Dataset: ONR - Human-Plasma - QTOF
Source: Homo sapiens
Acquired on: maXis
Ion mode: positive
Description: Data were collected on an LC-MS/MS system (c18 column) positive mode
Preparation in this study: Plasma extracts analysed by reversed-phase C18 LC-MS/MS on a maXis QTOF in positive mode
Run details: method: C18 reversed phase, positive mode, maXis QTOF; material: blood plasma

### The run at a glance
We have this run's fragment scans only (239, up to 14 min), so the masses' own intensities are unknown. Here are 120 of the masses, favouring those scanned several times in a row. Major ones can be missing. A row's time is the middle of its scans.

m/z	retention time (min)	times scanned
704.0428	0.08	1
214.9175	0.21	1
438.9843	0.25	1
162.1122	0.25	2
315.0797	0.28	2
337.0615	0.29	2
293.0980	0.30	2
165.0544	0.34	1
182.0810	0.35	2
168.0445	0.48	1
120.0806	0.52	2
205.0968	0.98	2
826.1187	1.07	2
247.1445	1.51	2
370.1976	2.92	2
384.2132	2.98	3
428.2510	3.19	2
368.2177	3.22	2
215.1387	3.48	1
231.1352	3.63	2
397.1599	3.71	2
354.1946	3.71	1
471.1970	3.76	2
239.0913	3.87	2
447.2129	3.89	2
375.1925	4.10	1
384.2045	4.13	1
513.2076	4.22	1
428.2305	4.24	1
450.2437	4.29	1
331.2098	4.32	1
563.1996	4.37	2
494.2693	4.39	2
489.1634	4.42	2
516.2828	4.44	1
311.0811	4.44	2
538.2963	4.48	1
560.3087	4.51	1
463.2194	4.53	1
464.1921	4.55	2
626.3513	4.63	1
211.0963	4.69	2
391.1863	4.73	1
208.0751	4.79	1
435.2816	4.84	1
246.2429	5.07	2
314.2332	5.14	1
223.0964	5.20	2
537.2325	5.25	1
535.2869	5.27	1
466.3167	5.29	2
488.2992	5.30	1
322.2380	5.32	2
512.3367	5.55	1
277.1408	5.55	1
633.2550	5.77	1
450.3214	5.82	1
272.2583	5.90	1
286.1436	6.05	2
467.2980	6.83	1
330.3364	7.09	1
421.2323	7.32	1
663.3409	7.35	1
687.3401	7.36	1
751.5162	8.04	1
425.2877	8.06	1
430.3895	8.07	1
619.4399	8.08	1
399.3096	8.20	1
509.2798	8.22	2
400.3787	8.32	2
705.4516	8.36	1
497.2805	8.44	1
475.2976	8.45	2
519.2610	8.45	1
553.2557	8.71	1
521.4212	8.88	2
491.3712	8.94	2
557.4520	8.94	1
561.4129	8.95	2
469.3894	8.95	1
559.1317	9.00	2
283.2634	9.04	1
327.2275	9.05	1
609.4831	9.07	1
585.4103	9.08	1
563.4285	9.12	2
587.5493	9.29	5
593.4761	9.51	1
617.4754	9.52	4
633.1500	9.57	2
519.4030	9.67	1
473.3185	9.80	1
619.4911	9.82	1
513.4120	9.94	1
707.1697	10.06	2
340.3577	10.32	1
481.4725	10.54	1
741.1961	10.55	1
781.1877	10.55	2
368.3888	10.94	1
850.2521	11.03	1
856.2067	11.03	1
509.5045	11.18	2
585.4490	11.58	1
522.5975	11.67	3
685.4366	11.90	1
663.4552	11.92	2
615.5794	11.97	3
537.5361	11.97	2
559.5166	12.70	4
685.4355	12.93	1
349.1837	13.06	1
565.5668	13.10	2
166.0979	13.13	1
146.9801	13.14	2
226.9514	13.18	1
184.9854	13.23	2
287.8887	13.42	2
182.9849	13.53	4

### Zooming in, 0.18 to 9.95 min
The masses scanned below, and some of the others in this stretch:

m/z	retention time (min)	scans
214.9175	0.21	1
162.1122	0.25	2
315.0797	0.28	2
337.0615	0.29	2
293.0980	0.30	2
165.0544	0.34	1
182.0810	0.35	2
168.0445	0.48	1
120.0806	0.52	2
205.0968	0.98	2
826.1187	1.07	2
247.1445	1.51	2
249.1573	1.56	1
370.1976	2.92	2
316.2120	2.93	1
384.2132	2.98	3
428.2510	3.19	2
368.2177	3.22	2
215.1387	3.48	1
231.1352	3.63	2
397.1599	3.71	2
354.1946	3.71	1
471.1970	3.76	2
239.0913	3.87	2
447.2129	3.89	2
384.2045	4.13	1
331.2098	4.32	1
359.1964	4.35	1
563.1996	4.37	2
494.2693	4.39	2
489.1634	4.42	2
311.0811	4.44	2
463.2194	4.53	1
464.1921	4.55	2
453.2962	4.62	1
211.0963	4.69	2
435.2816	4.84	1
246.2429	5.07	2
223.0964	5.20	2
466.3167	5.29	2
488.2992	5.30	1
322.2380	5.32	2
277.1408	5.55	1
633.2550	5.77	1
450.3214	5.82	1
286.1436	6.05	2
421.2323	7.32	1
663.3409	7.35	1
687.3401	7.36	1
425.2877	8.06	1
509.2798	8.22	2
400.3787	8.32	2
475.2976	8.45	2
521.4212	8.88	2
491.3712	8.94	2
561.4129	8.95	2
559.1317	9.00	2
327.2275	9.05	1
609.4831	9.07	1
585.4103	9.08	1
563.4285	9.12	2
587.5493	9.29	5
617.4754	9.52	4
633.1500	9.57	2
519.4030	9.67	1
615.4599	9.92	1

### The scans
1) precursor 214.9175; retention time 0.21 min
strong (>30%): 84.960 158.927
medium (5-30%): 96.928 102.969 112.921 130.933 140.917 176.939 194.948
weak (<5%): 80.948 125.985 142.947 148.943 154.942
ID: Likely inorganic or metal-containing ion.

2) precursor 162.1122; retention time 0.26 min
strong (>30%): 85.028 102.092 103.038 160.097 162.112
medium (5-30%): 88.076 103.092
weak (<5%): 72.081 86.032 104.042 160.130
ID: Composition C7H16NO3+; not identified further.
Peaks: 72.081 = C4H10N+ loss of C3H6O3; 85.028 = C4H5O2+; 88.076 = C4H10NO+ loss of C3H6O2; 102.092 = C5H12NO+ loss of C2H4O2; 103.038 = C4H7O3+ loss of C3H9N; 162.112 = precursor

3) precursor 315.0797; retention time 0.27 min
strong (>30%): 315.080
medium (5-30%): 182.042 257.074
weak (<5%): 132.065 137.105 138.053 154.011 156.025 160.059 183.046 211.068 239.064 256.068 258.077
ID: Level 2: EDTA | C10H16N2O8 | [M+Na]+ | O=C(O)CN(CCN(CC(=O)O)CC(=O)O)CC(=O)O. Belongs to Organic acids and derivatives / Carboxylic acids and derivatives.
Peaks: 138.053 = C5H9NNaO2+; 154.011 = C4H5NNaO4+; 182.042 = C6H9NNaO4+; 239.064 = C8H12N2NaO5+ loss of C2H4O3; 257.074 = C8H14N2NaO6+ loss of C2H2O2; 315.080 = precursor

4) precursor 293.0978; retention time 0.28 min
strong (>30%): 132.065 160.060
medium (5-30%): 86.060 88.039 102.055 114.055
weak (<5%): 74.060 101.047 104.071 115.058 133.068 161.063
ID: Comes out with scan 3, and together they fit one molecule, C10H16N2O8, as [M+Na]+ there and [M+H]+ here. EDTA, C10H16N2O8, [M+H]+, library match (level 2). SMILES O=C(O)CN(CCN(CC(=O)O)CC(=O)O)CC(=O)O. Compound class: Organic acids and derivatives / Carboxylic acids and derivatives.
Peaks: 74.060 = C3H8NO+; 86.060 = C4H8NO+; 88.039 = C3H6NO2+; 102.055 = C4H8NO2+; 104.071 = C4H10NO2+; 114.055 = C5H8NO2+; 132.065 = C5H10NO3+; 160.060 = C6H10NO4+ from *CCN(CC(=O)O)CC(=O)O

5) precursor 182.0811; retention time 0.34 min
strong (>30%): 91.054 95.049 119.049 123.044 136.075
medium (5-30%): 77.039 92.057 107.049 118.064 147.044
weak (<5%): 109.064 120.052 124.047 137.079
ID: [M+H]+, C9H11NO3, c1cc(CC(N)C(=O)O)ccc1O, Tyrosine [level 2]. (Organic acids and derivatives / Carboxylic acids and derivatives).
Peaks: 77.039 = C6H5+ phenyl; 91.054 = C7H7+ benzyl/tropylium; 95.049 = C6H7O+ from *c1ccc(O)cc1; 107.049 = C7H7O+ hydroxybenzyl; 109.064 = C7H9O+ from *Cc1ccc(O)cc1; 118.064 = C8H8N+ loss of CH2O2 + H2O; 119.049 = C8H7O+ loss of CH5NO2; 123.044 = C7H7O2+ loss of C2H5NO; 136.075 = C8H10NO+ tyrosine immonium; 147.044 = C9H7O2+ loss of H2O + NH3

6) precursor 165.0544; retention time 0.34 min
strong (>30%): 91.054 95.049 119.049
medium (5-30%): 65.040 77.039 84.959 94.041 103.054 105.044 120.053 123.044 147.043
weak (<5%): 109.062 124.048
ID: Elutes with scan 5, and the two masses fit one molecule, C9H11NO3, as [M+H]+ there and [M+H-NH3]+ here. The ion is then C9H9O3+.
Peaks: 77.039 = C6H5+ loss of C3H4O3; 91.054 = C7H7+ loss of C2H2O3; 95.049 = C6H7O+ loss of C3H2O2; 103.054 = C8H7+ loss of CH2O3; 119.049 = C8H7O+ loss of CH2O2; 123.044 = C7H7O2+ loss of C2H2O; 147.043 = C9H7O2+ loss of H2O

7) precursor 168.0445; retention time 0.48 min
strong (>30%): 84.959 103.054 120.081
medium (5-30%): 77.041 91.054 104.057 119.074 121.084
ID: Small ions: 103.054 C8H7+, 91.054 C7H7+.

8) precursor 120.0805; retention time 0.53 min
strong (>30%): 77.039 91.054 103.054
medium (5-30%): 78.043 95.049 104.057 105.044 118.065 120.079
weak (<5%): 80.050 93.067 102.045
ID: Composition C8H10N+; not identified further.
Peaks: 77.039 = C6H5+ loss of C2H5N; 91.054 = C7H7+ loss of CH3N; 103.054 = C8H7+ loss of NH3

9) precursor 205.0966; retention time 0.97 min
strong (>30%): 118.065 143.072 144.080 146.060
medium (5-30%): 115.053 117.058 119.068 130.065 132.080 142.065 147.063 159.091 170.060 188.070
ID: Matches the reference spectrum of Tryptophan. Formula C11H12N2O2, ion [M+H]+, structure NC(Cc1c[nH]c2ccccc12)C(=O)O. Compound class: Organoheterocyclic compounds / Indoles and derivatives.
Peaks: 115.053 = C9H7+ loss of C2H6N2O2; 118.065 = C8H8N+ from *c1c[nH]c2ccccc12; 130.065 = C9H8N+ indolylmethyl (quinolinium); 132.080 = C9H10N+ from *Cc1c[nH]c2ccccc12; 142.065 = C10H8N+ loss of CH5NO2; 143.072 = C10H9N+•; 144.080 = C10H10N+ loss of CH3NO2; 146.060 = C9H8NO+ loss of C2H5NO; 159.091 = C10H11N2+ tryptophan immonium; 170.060 = C11H8NO+ loss of H2O + NH3; 188.070 = C11H10NO2+ loss of NH3

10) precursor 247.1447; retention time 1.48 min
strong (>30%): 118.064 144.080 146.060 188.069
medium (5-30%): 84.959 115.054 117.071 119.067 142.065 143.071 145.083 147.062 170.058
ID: Composition C14H19N2O2+; not identified further. Likely class: Carboxylic acids and derivatives.
Peaks: 115.054 = C9H7+; 118.064 = C8H8N+; 142.065 = C10H8N+; 144.080 = C10H10N+; 146.060 = C9H8NO+

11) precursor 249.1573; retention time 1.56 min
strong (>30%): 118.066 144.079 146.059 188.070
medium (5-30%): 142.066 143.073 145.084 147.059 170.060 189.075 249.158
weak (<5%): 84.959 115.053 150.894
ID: Composition C12H22N2NaO2+; not identified further. Another ion of the same compound would help confirm this.

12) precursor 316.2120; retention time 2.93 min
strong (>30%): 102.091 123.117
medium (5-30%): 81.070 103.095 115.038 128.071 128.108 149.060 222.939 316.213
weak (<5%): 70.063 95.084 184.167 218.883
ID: Tentative composition C16H30NO5+. This spectrum alone may not be enough to confirm it.
Peaks: 81.070 = C6H9+; 102.091 = C5H12NO+; 123.117 = C9H15+; 128.071 = C6H10NO2+; 149.060 = C9H9O2+; 316.213 = precursor

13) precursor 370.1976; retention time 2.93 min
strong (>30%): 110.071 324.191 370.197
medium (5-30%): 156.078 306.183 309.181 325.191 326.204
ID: Likely formula C17H27N3O6 ([M+H]+, ion C17H28N3O6+). Likely class: Carboxylic acids and derivatives.
Peaks: 110.071 = C5H8N3+; 309.181 = C16H25N2O4+ loss of CH3NO2; 324.191 = C16H26N3O4+ loss of CH2O2; 370.197 = precursor
Structure candidates for C17H27N3O6 [M+H]+, most likely first: O=C(O)CCCCCCCCC(O)C(=O)NC(Cc1cnc[nH]1)C(=O)O (in silico): 0.09; O=C(O)CCCCCCCC(O)CC(=O)NC(Cc1cnc[nH]1)C(=O)O (in silico): 0.05; none of these: 0.86

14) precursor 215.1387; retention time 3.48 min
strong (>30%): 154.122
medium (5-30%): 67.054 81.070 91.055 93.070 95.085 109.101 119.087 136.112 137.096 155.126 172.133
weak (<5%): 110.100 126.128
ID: Tentative composition C10H19N2O3+.
Peaks: 67.054 = C5H7+; 81.070 = C6H9+; 91.055 = C7H7+; 93.070 = C7H9+; 95.085 = C7H11+; 109.101 = C8H13+; 126.128 = C8H16N+ loss of C2H3NO3; 136.112 = C9H14N+ loss of CH5NO3; 137.096 = C9H13O+ loss of CH6N2O2; 154.122 = C9H16NO+ loss of CH3NO2; 172.133 = C9H18NO2+ loss of HNCO
Structure candidates for C10H18N2O3 [M+H]+, most likely first: 2-[1-[(carbamoylamino)methyl]cyclohexyl]acetic acid, NC(=O)NCC1(CC(=O)O)CCCCC1: 0.23; none of these: 0.77

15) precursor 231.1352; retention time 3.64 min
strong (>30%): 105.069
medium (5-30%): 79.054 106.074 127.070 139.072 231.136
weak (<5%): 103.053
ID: [M+H]+ of C11H14N6; best candidate, uncertain: 2-N-[(2-methylphenyl)methyl]-1,3,5-triazine-2,4,6-triamine, Cc1ccccc1CNc1nc(N)nc(N)n1. Likely class: Benzene and substituted derivatives.
Peaks: 79.054 = C6H7+; 231.136 = precursor
Structure candidates for C11H14N6 [M+H]+, most likely first: 2-N-[(2-methylphenyl)methyl]-1,3,5-triazine-2,4,6-triamine, Cc1ccccc1CNc1nc(N)nc(N)n1: 0.51; 2-N-[(4-methylphenyl)methyl]-1,3,5-triazine-2,4,6-triamine, Cc1ccc(CNc2nc(N)nc(N)n2)cc1: 0.04; none of these: 0.45

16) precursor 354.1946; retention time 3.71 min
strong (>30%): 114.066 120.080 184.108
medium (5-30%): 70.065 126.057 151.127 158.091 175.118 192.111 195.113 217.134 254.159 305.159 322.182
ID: Small ions: 158.091 C6H12N3O2+, 120.080 C8H10N+, 114.066 C4H8N3O+, 70.065 C4H8N+. Formula candidates: C18H29ClN3O2+ 0.17.

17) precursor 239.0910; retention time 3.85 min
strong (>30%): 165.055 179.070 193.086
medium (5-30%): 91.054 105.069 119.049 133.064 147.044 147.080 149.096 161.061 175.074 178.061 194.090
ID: Likely formula C12H14O5 ([M+H]+, ion C12H15O5+).
Peaks: 91.054 = C7H7+; 105.069 = C8H9+; 119.049 = C8H7O+; 133.064 = C9H9O+; 147.044 = C9H7O2+ loss of C3H8O3; 147.080 = C10H11O+ loss of C2H4O4; 149.096 = C10H13O+ loss of C2H2O4; 165.055 = C9H9O3+ loss of C3H6O2; 175.074 = C11H11O2+ loss of CH2O2 + H2O; 179.070 = C10H11O3+ loss of C2H4O2; 193.086 = C11H13O3+ loss of CH2O2
Structure candidates for C12H14O5 [M+H]+, most likely first: 3-carboxy-4-methyl-5-propylene-2-furanpropanoic acid, CC=Cc1oc(CCC(=O)O)c(C(=O)O)c1C: 0.36; 3,4-dimethyl-5-carboxyethyl-2-furanacrylic acid, Cc1c(C=CC(=O)O)oc(CCC(=O)O)c1C: 0.05; none of these: 0.59

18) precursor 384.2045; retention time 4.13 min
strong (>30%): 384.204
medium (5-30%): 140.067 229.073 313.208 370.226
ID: Tentative composition C23H27N3NaO+.

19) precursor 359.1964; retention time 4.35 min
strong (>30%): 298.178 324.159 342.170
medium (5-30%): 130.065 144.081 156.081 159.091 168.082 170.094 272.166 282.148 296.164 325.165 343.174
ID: Likely formula C20H26N2O4 ([M+H]+, ion C20H27N2O4+).
Peaks: 130.065 = C9H8N+; 144.081 = C10H10N+; 156.081 = C11H10N+; 159.091 = C10H11N2+; 282.148 = C18H20NO2+ loss of C2H7NO2; 296.164 = C19H22NO2+ loss of CH5NO2; 324.159 = C20H22NO3+ loss of H2O + NH3; 342.170 = C20H24NO4+ loss of NH3
Structure candidates for C20H26N2O4 [M+H]+, most likely first: O=C(O)CCCCCCCC1NC(C(=O)O)Cc2c1[nH]c1ccccc21 (in silico): 0.17; none of these: 0.83

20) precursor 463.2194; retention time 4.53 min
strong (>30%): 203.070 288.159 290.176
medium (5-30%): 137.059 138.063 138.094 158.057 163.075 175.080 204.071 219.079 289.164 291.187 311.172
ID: No confident match or formula.

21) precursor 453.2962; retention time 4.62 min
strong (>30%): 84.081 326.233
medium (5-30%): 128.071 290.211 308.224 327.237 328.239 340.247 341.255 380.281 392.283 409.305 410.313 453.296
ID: Losses from the precursor: CO2 to 409.305. Small ions: 128.071 C6H10NO2+, 84.081 C5H10N+. Formula candidates: C24H41N2O6+ 0.27.

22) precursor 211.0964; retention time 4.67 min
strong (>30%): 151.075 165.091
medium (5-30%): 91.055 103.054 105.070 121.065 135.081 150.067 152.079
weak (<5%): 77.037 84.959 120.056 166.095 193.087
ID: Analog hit: 46-dimethylcurvulinic acid | CC(=O)c1c(O)c(C)c(O)c(C)c1CC(=O)O | [M+H]+ | delta -27.9949 | -CO. Likely C11H14O4, observed as [M+H]+. Treat the relationship as a lead only.
Peaks: 91.055 = C7H7+; 103.054 = C8H7+; 105.070 = C8H9+; 121.065 = C8H9O+ loss of C3H6O3; 151.075 = C9H11O2+ loss of C2H4O2; 165.091 = C10H13O2+ loss of CH2O2; 193.087 = C11H13O3+ loss of H2O

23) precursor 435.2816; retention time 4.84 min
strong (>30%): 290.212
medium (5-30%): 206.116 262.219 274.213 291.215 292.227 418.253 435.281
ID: Losses from the precursor: NH3 to 418.253. Formula candidates: C19H39N4O7+ 0.87. Assuming C19H39N4O7+: assigned ions: 418.253 C19H36N3O7+, 292.227 C18H30NO2+, 290.212 C18H28NO2+, 274.213 C13H28N3O3+.

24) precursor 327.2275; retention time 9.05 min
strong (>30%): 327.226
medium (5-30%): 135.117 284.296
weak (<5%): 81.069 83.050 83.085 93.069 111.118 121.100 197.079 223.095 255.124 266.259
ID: Tentative composition C17H31N2O4+.

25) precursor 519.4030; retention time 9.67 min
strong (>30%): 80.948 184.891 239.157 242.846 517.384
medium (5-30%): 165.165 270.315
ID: Tentative composition C32H55O5+. This scan alone may not settle the call. Some main peaks are unassigned, so the spectrum may be mixed.

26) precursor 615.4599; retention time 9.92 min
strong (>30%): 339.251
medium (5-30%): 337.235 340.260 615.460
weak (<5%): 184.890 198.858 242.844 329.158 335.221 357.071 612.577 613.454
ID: Formula candidates: C36H64NaO6+ 0.17.

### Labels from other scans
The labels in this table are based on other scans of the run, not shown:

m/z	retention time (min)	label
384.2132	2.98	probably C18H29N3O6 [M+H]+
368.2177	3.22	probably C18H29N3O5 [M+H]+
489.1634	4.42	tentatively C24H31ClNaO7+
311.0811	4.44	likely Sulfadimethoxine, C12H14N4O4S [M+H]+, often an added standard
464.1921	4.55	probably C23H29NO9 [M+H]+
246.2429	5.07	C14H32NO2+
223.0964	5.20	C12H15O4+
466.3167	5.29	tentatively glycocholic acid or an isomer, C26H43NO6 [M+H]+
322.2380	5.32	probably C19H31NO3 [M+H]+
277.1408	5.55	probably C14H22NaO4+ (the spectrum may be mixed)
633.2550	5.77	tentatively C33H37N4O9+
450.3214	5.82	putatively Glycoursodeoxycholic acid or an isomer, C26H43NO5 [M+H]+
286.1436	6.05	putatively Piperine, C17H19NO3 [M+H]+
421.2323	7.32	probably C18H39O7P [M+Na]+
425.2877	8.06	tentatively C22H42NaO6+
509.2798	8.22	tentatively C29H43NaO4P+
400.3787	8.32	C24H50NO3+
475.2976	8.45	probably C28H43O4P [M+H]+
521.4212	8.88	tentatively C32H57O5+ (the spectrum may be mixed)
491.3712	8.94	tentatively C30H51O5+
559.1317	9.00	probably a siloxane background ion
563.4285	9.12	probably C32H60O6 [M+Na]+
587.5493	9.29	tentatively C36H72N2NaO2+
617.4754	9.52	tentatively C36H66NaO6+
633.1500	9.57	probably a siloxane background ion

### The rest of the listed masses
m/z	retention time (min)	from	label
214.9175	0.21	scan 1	probably an inorganic or metal-containing ion
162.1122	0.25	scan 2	C7H16NO3+
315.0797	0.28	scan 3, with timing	probably [M+Na]+ of the molecule that gives 293.0980 (putatively EDTA), usually a lab contaminant
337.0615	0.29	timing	probably [M+2Na-H]+ of the molecule that gives 293.0980 (putatively EDTA), usually a lab contaminant
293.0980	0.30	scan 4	putatively EDTA, C10H16N2O8 [M+H]+, usually a lab contaminant
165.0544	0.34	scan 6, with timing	probably [M+H-NH3]+ of the molecule that gives 182.0810 (putatively Tyrosine)
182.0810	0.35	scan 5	putatively Tyrosine, C9H11NO3 [M+H]+
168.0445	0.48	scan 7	unassigned
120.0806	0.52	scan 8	C8H10N+
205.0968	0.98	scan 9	putatively Tryptophan, C11H12N2O2 [M+H]+
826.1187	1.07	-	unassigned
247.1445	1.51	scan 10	C14H19N2O2+
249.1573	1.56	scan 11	probably C12H22N2NaO2+
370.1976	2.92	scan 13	probably C17H27N3O6 [M+H]+
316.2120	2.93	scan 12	tentatively C16H30NO5+
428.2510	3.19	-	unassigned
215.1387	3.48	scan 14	tentatively C10H19N2O3+
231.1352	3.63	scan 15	tentatively 2-N-[(2-methylphenyl)methyl]-1,3,5-triazine-2,4,6-triamine, C11H14N6 [M+H]+
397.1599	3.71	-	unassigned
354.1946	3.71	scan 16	unassigned
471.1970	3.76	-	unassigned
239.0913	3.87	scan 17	probably C12H14O5 [M+H]+
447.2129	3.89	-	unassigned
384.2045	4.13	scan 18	tentatively C23H27N3NaO+
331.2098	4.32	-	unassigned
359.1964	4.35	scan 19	probably C20H26N2O4 [M+H]+
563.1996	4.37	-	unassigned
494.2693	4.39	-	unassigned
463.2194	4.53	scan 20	unassigned
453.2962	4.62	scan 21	unassigned
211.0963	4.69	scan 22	probably C11H14O4 [M+H]+
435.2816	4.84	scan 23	unassigned
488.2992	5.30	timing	probably [M+Na]+ of the molecule that gives 466.3167 (tentatively glycocholic acid or an isomer)
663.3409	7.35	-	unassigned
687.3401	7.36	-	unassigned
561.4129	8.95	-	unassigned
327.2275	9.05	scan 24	tentatively C17H31N2O4+
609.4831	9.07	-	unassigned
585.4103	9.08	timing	probably [M+2Na-H]+ of the molecule that gives 563.4285 (C32H60O6)
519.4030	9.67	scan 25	tentatively C32H55O5+ (the spectrum may be mixed)
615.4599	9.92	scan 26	unassigned

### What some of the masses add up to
- At 0.30 min, 3 masses probably come from one molecule, putatively EDTA (C10H16N2O8), usually a lab contaminant: 293.0980 [M+H]+, 315.0797 [M+Na]+ and 337.0615 [M+2Na-H]+.
- At 0.35 min, 2 masses probably come from one molecule, putatively Tyrosine (C9H11NO3): 182.0810 [M+H]+ and 165.0544 [M+H-NH3]+.
- At 5.29 min, 2 masses probably come from one molecule, tentatively glycocholic acid or an isomer (C26H43NO6): 466.3167 [M+H]+ and 488.2992 [M+Na]+.
- At 9.12 min, 2 masses probably come from one molecule, C32H60O6: 563.4285 [M+Na]+ and 585.4103 [M+2Na-H]+.